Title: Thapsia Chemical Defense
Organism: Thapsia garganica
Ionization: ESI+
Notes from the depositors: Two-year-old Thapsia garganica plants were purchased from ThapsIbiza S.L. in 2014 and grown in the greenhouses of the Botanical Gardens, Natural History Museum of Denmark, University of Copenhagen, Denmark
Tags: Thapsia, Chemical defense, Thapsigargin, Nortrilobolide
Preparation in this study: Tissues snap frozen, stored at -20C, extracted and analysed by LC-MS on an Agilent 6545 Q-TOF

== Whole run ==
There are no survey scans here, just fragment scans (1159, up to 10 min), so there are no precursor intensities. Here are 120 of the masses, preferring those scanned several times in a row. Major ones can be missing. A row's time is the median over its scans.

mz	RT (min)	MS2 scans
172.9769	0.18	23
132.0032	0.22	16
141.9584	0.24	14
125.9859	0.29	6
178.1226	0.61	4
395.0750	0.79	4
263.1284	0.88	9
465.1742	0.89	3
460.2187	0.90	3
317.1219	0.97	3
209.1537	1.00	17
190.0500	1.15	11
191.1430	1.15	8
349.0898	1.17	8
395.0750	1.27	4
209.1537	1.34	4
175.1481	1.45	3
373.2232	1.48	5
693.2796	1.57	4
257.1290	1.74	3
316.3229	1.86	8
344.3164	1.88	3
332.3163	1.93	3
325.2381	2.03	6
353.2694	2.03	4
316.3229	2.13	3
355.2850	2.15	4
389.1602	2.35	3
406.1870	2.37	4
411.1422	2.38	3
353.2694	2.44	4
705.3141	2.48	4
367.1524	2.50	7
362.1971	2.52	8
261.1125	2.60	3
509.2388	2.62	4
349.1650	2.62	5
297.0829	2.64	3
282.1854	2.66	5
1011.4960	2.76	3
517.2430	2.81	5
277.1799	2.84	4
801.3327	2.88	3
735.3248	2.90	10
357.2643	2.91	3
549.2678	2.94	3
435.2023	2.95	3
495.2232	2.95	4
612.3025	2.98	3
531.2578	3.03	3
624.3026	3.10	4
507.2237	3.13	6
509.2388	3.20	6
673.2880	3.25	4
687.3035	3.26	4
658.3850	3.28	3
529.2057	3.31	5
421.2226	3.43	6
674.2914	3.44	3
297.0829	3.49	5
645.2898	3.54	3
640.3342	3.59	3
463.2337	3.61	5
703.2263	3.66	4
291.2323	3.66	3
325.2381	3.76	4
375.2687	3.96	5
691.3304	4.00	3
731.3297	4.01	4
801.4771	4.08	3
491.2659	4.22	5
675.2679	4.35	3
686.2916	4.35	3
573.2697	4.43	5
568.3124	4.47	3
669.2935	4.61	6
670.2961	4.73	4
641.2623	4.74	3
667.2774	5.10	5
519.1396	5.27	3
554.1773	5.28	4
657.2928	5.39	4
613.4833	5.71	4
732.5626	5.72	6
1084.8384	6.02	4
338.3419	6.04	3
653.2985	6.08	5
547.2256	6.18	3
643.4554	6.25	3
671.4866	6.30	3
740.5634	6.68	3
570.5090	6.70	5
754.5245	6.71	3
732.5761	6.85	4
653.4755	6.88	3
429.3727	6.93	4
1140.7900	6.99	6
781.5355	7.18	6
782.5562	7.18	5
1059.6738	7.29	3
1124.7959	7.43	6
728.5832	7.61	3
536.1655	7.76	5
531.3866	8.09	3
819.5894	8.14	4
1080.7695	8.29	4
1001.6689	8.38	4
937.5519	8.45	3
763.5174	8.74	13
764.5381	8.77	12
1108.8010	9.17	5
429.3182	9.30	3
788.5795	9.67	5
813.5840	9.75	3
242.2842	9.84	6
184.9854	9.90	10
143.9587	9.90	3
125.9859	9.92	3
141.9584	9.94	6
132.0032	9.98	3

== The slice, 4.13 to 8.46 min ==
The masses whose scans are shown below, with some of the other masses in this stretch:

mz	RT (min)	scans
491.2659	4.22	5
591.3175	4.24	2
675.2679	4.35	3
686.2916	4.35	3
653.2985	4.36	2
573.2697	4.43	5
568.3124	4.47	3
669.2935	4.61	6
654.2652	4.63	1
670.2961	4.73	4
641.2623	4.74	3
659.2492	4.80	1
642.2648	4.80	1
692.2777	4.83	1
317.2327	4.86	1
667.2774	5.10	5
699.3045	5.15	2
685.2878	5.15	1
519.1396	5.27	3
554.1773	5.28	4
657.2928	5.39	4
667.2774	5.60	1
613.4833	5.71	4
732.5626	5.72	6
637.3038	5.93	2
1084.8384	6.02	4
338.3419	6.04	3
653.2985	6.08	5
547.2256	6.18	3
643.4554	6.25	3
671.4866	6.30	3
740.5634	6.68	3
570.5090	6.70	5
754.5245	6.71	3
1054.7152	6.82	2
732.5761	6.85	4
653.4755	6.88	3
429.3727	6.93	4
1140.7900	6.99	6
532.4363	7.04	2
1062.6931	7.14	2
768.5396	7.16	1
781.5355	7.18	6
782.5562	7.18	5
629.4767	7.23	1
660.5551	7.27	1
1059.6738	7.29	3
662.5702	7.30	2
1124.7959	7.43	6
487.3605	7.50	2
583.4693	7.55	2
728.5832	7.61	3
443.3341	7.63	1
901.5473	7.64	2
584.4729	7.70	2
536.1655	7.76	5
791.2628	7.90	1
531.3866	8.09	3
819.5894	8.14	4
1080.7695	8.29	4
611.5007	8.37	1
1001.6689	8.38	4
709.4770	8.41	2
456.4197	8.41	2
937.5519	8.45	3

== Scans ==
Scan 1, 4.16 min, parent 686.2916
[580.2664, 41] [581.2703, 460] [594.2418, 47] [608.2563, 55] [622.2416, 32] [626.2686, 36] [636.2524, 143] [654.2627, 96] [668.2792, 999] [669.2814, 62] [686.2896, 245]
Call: Likely formula C37H40N4O9 ([M+H]+, ion C37H41N4O9+). The selected precursor is its M+1 isotope peak.

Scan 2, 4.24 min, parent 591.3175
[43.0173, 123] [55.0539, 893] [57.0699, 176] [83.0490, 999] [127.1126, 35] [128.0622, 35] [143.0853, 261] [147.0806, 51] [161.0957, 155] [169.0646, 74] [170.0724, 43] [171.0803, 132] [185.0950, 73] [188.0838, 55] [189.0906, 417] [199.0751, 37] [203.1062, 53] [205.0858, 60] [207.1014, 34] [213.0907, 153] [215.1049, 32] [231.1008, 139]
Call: Composition C32H47O10+; not identified further.
Peaks:
- 231.1008 C14H15O3+
- 213.0907 C14H13O2+
- 205.0858 C12H13O3+
- 203.1062 C13H15O2+
- 189.0906 C12H13O2+
- 185.0950 C13H13O+
- 171.0803 C12H11O+
- 169.0646 C12H9O+
- 161.0957 C11H13O+
- 147.0806 C10H11O+
- 143.0853 C11H11+
- 83.0490 C5H7O+
- 57.0699 C4H9+
- 55.0539 C4H7+
- 43.0173 C2H3O+

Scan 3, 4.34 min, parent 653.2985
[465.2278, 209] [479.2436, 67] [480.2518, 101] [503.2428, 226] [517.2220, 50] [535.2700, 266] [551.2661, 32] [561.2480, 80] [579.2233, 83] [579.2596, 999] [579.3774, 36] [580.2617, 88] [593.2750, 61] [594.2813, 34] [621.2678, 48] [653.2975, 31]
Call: Likely formula C37H40N4O7 ([M+H]+, ion C37H41N4O7+).
Structure candidates for C37H40N4O7 [M+H]+, most likely first:
- 15% C=Cc1c(C)c2cc3nc(c4c5nc(cc6[nH]c(cc1[nH]2)c(C)c6CC)C(C)=C5C(=O)OC4(OC)C(=O)OC)C(CCC(=O)OC)C3C
- 15% C=Cc1c2[nH]c(c1C)C=C1N=C(C(=C(O)C(=O)OC)C3=NC(=CC4=NC(=C2)C(C)=C4CC)C(C)=C3C(=O)OC)C(CCC(=O)OC)C1C
- 3% CCC1=C(C=O)c2cc3[nH]c(cc4nc(c5c6[nH]c(cc1n2)c(C)c6C(=O)C5(OC)C(=O)OC)C(CCC(=O)OC)C4C)c(C)c3CC (in silico)
- 67% none of these
Peaks:
- 653.2975 C37H41N4O7+ (precursor)
- 621.2678 C36H37N4O6+ (loss of CH4O)
- 593.2750 C35H37N4O5+ (loss of C2H4O2)
- 579.2596 C34H35N4O5+ (loss of C3H6O2)
- 579.2233 C33H31N4O6+ (loss of C4H10O)
- 561.2480 C34H33N4O4+ (loss of C3H8O3)
- 480.2518 C32H34NO3+

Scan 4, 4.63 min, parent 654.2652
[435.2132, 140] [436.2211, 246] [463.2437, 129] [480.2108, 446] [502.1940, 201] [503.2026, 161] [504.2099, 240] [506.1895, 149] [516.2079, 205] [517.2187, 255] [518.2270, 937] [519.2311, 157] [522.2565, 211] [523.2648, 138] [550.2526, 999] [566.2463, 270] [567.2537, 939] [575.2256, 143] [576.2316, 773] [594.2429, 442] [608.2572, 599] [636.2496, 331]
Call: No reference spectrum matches. Tentative formulas, best first: C33H40N3O11+, score 0.08. Losses from the precursor: CH2O2 to 608.2572, C2H4O2 to 594.2429.

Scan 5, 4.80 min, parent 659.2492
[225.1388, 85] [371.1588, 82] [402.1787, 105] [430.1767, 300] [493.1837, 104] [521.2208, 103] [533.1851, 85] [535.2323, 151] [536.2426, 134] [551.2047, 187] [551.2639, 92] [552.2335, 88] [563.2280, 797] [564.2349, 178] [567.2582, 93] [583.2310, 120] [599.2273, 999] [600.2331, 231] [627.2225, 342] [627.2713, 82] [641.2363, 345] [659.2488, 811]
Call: Ion formula probably C36H36N4NaO7+. This ion alone may not settle the call.
Peaks:
- 659.2488 C36H36N4NaO7+ (precursor)
- 641.2363 C36H34N4NaO6+ (loss of H2O)
- 627.2225 C35H32N4NaO6+ (loss of CH4O)
- 225.1388 C15H17N2+

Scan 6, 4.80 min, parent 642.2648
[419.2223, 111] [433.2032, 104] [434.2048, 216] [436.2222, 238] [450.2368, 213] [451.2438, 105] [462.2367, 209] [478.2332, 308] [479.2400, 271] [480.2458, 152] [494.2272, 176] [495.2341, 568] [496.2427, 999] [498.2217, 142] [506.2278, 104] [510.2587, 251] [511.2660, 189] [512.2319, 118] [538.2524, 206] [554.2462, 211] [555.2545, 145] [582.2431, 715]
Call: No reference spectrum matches. Formula: undetermined. Losses from the precursor: C2H4O2 to 582.2431.

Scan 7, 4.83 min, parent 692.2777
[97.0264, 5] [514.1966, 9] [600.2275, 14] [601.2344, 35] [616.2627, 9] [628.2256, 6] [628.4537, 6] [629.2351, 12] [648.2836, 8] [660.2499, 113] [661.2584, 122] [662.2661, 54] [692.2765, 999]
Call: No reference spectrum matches. Formula: undetermined. Losses from the precursor: CH2O to 662.2661, CH4O to 660.2499.

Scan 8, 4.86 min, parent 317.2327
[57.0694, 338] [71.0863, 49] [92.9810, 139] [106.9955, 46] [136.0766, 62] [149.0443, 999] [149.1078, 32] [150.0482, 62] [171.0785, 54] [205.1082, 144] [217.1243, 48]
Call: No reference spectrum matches. Tentative formulas, best first: C18H29N4O+, score 0.22. Low-mass fragments fit 57.0694 C4H9+.

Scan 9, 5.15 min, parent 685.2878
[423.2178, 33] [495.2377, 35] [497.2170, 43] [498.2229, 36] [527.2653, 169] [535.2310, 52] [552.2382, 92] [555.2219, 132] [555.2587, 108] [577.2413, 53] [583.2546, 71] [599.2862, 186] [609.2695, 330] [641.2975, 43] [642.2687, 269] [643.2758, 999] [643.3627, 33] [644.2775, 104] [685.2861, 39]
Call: Ion formula probably C37H41N4O9+. This ion alone may not settle the call.
Peaks:
- 685.2861 C37H41N4O9+ (precursor)
- 643.2758 C35H39N4O8+ (loss of C2H2O)
- 641.2975 C36H41N4O7+ (loss of CO2)
- 609.2695 C35H37N4O6+ (loss of C2H4O3)
- 599.2862 C34H39N4O6+ (loss of C3H2O3)
- 583.2546 C33H35N4O6+
- 555.2219 C31H31N4O6+
- 552.2382 C34H34NO6+

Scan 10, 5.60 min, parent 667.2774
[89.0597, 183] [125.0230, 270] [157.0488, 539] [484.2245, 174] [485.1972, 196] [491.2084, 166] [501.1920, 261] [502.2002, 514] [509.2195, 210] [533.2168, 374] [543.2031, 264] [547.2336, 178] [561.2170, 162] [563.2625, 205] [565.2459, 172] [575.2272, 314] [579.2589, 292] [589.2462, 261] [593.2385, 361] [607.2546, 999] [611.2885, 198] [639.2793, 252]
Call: Ion formula probably C37H39N4O8+.
Peaks:
- 639.2793 C36H39N4O7+ (loss of CO)
- 611.2885 C35H39N4O6+ (loss of C2O2)
- 607.2546 C35H35N4O6+ (loss of C2H4O2)
- 593.2385 C34H33N4O6+ (loss of C3H6O2)
- 589.2462 C35H33N4O5+ (loss of C2H6O3)
- 579.2589 C34H35N4O5+ (loss of C3H4O3)
- 575.2272 C34H31N4O5+ (loss of C3H8O3)
- 565.2459 C33H33N4O5+
- 561.2170 C35H31NO6+•
- 502.2002 C33H28NO4+
- 157.0488 C7H9O4+
- 125.0230 C6H5O3+

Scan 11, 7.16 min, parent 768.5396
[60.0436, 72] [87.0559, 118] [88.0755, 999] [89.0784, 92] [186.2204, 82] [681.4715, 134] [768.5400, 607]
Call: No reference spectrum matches. Formula: undetermined. Low-mass fragments fit 88.0755 C4H10NO+, 87.0559 C3H7N2O+, 60.0436 C2H6NO+.

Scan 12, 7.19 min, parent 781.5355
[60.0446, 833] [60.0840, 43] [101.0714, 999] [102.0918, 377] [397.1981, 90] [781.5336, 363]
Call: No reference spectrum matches. Formula: undetermined. Low-mass fragments fit 102.0918 C5H12NO+, 101.0714 C4H9N2O+, 60.0446 C2H6NO+.

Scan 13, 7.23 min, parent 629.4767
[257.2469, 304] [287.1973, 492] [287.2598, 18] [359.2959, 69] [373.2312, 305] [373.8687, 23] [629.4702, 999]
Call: Ion formula probably C37H66NaO6+.
Peaks:
- 629.4702 C37H66NaO6+ (precursor)
- 373.2312 C21H34NaO4+
- 359.2959 C24H39O2+
- 287.1973 C17H28NaO2+
- 257.2469 C16H33O2+

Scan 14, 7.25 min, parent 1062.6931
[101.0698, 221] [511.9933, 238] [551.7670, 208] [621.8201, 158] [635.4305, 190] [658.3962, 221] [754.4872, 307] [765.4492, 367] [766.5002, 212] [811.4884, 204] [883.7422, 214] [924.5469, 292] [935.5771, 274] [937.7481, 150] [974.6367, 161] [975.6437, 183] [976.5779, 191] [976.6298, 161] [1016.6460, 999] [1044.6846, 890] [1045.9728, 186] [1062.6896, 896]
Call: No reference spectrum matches. Formula: undetermined. Losses from the precursor: H2O to 1044.6846, C2H6O to 1016.6460. Low-mass fragments fit 101.0698 C4H9N2O+.

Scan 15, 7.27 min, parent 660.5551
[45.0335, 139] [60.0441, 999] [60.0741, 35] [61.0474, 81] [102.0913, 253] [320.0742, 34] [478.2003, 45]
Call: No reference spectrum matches. Tentative formulas, best first: C41H74NO5+, score 0.48. Low-mass fragments fit 60.0441 C2H6NO+, 45.0335 C2H5O+.

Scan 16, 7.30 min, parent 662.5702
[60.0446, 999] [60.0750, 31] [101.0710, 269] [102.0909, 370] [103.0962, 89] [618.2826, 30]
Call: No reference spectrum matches. Formula: undetermined. Low-mass fragments fit 101.0710 C4H9N2O+, 60.0446 C2H6NO+.

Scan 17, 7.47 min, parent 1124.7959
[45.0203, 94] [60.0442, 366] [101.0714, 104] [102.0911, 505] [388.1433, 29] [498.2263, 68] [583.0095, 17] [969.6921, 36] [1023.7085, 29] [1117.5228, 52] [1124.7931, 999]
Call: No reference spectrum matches. Formula: undetermined. Low-mass fragments fit 101.0714 C4H9N2O+, 60.0442 C2H6NO+.

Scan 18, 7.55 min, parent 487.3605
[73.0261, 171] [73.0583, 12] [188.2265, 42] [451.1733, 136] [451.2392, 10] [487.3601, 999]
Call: Ion formula probably C25H52NaO7+. This scan alone may not settle the call.

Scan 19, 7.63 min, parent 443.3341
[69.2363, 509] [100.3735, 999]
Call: Ion formula probably C23H48NaO6+. This scan alone may not settle the call.

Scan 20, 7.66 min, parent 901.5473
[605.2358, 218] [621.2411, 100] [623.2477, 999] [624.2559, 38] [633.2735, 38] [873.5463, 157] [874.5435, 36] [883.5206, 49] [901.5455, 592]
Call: Ion formula probably C55H73N4O7+. This scan alone may not settle the call.
Structure candidates for C55H72N4O7 [M+H]+, most likely first:
- 13% C=Cc1c(C)c2cc3nc(c4c5[nH]c(cc6nc(cc1[nH]2)C(C=O)=C6CC)c(C)c5C(=O)C4(O)C(=O)OC)C(CCC(=O)OCC=C(C)CCCC(C)CCCC(C)CCCC(C)C)C3C
- 87% none of these
Peaks:
- 901.5455 C55H73N4O7+ (precursor)
- 873.5463 C54H73N4O6+ (loss of CO)
- 623.2477 C35H35N4O7+
- 621.2411 C36H35N3O7+•
- 605.2358 C35H33N4O6+

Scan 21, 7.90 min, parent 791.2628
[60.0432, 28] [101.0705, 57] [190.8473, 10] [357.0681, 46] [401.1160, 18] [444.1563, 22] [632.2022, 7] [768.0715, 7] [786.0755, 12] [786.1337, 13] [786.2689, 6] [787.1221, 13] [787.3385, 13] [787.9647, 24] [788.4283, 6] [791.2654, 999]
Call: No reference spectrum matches. Formula: undetermined. Low-mass fragments fit 101.0705 C4H9N2O+, 60.0432 C2H6NO+.

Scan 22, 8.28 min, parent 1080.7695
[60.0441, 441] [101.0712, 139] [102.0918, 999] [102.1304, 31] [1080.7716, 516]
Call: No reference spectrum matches. Formula: undetermined. Low-mass fragments fit 102.0918 C5H12NO+, 101.0712 C4H9N2O+, 60.0441 C2H6NO+.

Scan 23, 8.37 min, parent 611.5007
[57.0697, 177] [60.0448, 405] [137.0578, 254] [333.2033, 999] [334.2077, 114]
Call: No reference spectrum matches. Formula: undetermined. Low-mass fragments fit 60.0448 C2H6NO+, 57.0697 C4H9+.

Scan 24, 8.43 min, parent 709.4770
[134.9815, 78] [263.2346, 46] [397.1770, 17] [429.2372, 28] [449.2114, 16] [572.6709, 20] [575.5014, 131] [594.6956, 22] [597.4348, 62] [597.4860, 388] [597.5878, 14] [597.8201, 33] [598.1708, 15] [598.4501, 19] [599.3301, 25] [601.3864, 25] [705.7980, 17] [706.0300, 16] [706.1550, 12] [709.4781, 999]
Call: Ion formula probably C38H71NaO8P+.

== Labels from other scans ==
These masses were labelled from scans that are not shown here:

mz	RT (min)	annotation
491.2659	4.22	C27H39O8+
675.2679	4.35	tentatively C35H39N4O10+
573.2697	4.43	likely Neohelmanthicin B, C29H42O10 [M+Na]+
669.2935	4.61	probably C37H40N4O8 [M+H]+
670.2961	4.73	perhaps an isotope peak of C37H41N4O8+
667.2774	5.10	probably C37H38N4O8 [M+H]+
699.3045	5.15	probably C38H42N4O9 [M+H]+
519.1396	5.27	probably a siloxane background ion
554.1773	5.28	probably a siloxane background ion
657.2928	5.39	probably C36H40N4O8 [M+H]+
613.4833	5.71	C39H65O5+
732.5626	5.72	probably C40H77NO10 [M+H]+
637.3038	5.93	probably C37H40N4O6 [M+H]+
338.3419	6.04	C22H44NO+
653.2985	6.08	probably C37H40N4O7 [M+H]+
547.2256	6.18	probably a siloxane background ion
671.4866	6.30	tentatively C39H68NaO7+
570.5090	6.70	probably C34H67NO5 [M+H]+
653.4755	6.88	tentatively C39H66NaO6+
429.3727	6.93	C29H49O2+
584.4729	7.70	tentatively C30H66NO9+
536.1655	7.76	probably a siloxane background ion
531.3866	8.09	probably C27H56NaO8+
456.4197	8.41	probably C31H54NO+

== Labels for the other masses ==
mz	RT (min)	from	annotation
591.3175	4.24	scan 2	C32H47O10+
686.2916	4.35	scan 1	perhaps an isotope peak of C37H41N4O9+
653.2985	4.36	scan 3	probably C37H40N4O7 [M+H]+
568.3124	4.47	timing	probably [M+NH4]+ of the molecule that gives 573.2697 (likely Neohelmanthicin B)
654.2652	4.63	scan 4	no label
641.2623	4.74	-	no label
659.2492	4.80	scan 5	tentatively C36H36N4NaO7+
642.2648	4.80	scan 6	no label
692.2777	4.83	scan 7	no label
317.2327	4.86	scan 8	no label
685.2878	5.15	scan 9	tentatively C37H41N4O9+
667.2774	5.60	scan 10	tentatively C37H39N4O8+
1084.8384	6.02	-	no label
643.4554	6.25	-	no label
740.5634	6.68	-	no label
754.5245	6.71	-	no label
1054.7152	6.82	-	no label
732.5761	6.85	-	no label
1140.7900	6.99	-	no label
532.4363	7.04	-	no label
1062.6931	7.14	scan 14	no label
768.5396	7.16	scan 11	no label
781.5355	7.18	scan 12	no label
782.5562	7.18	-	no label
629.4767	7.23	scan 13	tentatively C37H66NaO6+
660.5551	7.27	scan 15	no label
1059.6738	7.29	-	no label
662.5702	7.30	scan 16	no label
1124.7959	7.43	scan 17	no label
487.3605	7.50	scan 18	tentatively C25H52NaO7+
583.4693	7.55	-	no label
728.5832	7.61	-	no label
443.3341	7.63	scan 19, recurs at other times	tentatively C23H48NaO6+ (perhaps background, or a peak's tail)
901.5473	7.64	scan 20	tentatively C55H73N4O7+
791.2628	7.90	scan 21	no label
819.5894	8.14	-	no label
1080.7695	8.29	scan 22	no label
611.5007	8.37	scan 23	no label
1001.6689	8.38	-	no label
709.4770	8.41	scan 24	tentatively C38H71NaO8P+
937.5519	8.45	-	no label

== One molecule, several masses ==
- At 4.43 min, 2 masses probably come from one molecule, likely Neohelmanthicin B (C29H42O10): 573.2697 [M+Na]+ and 568.3124 [M+NH4]+.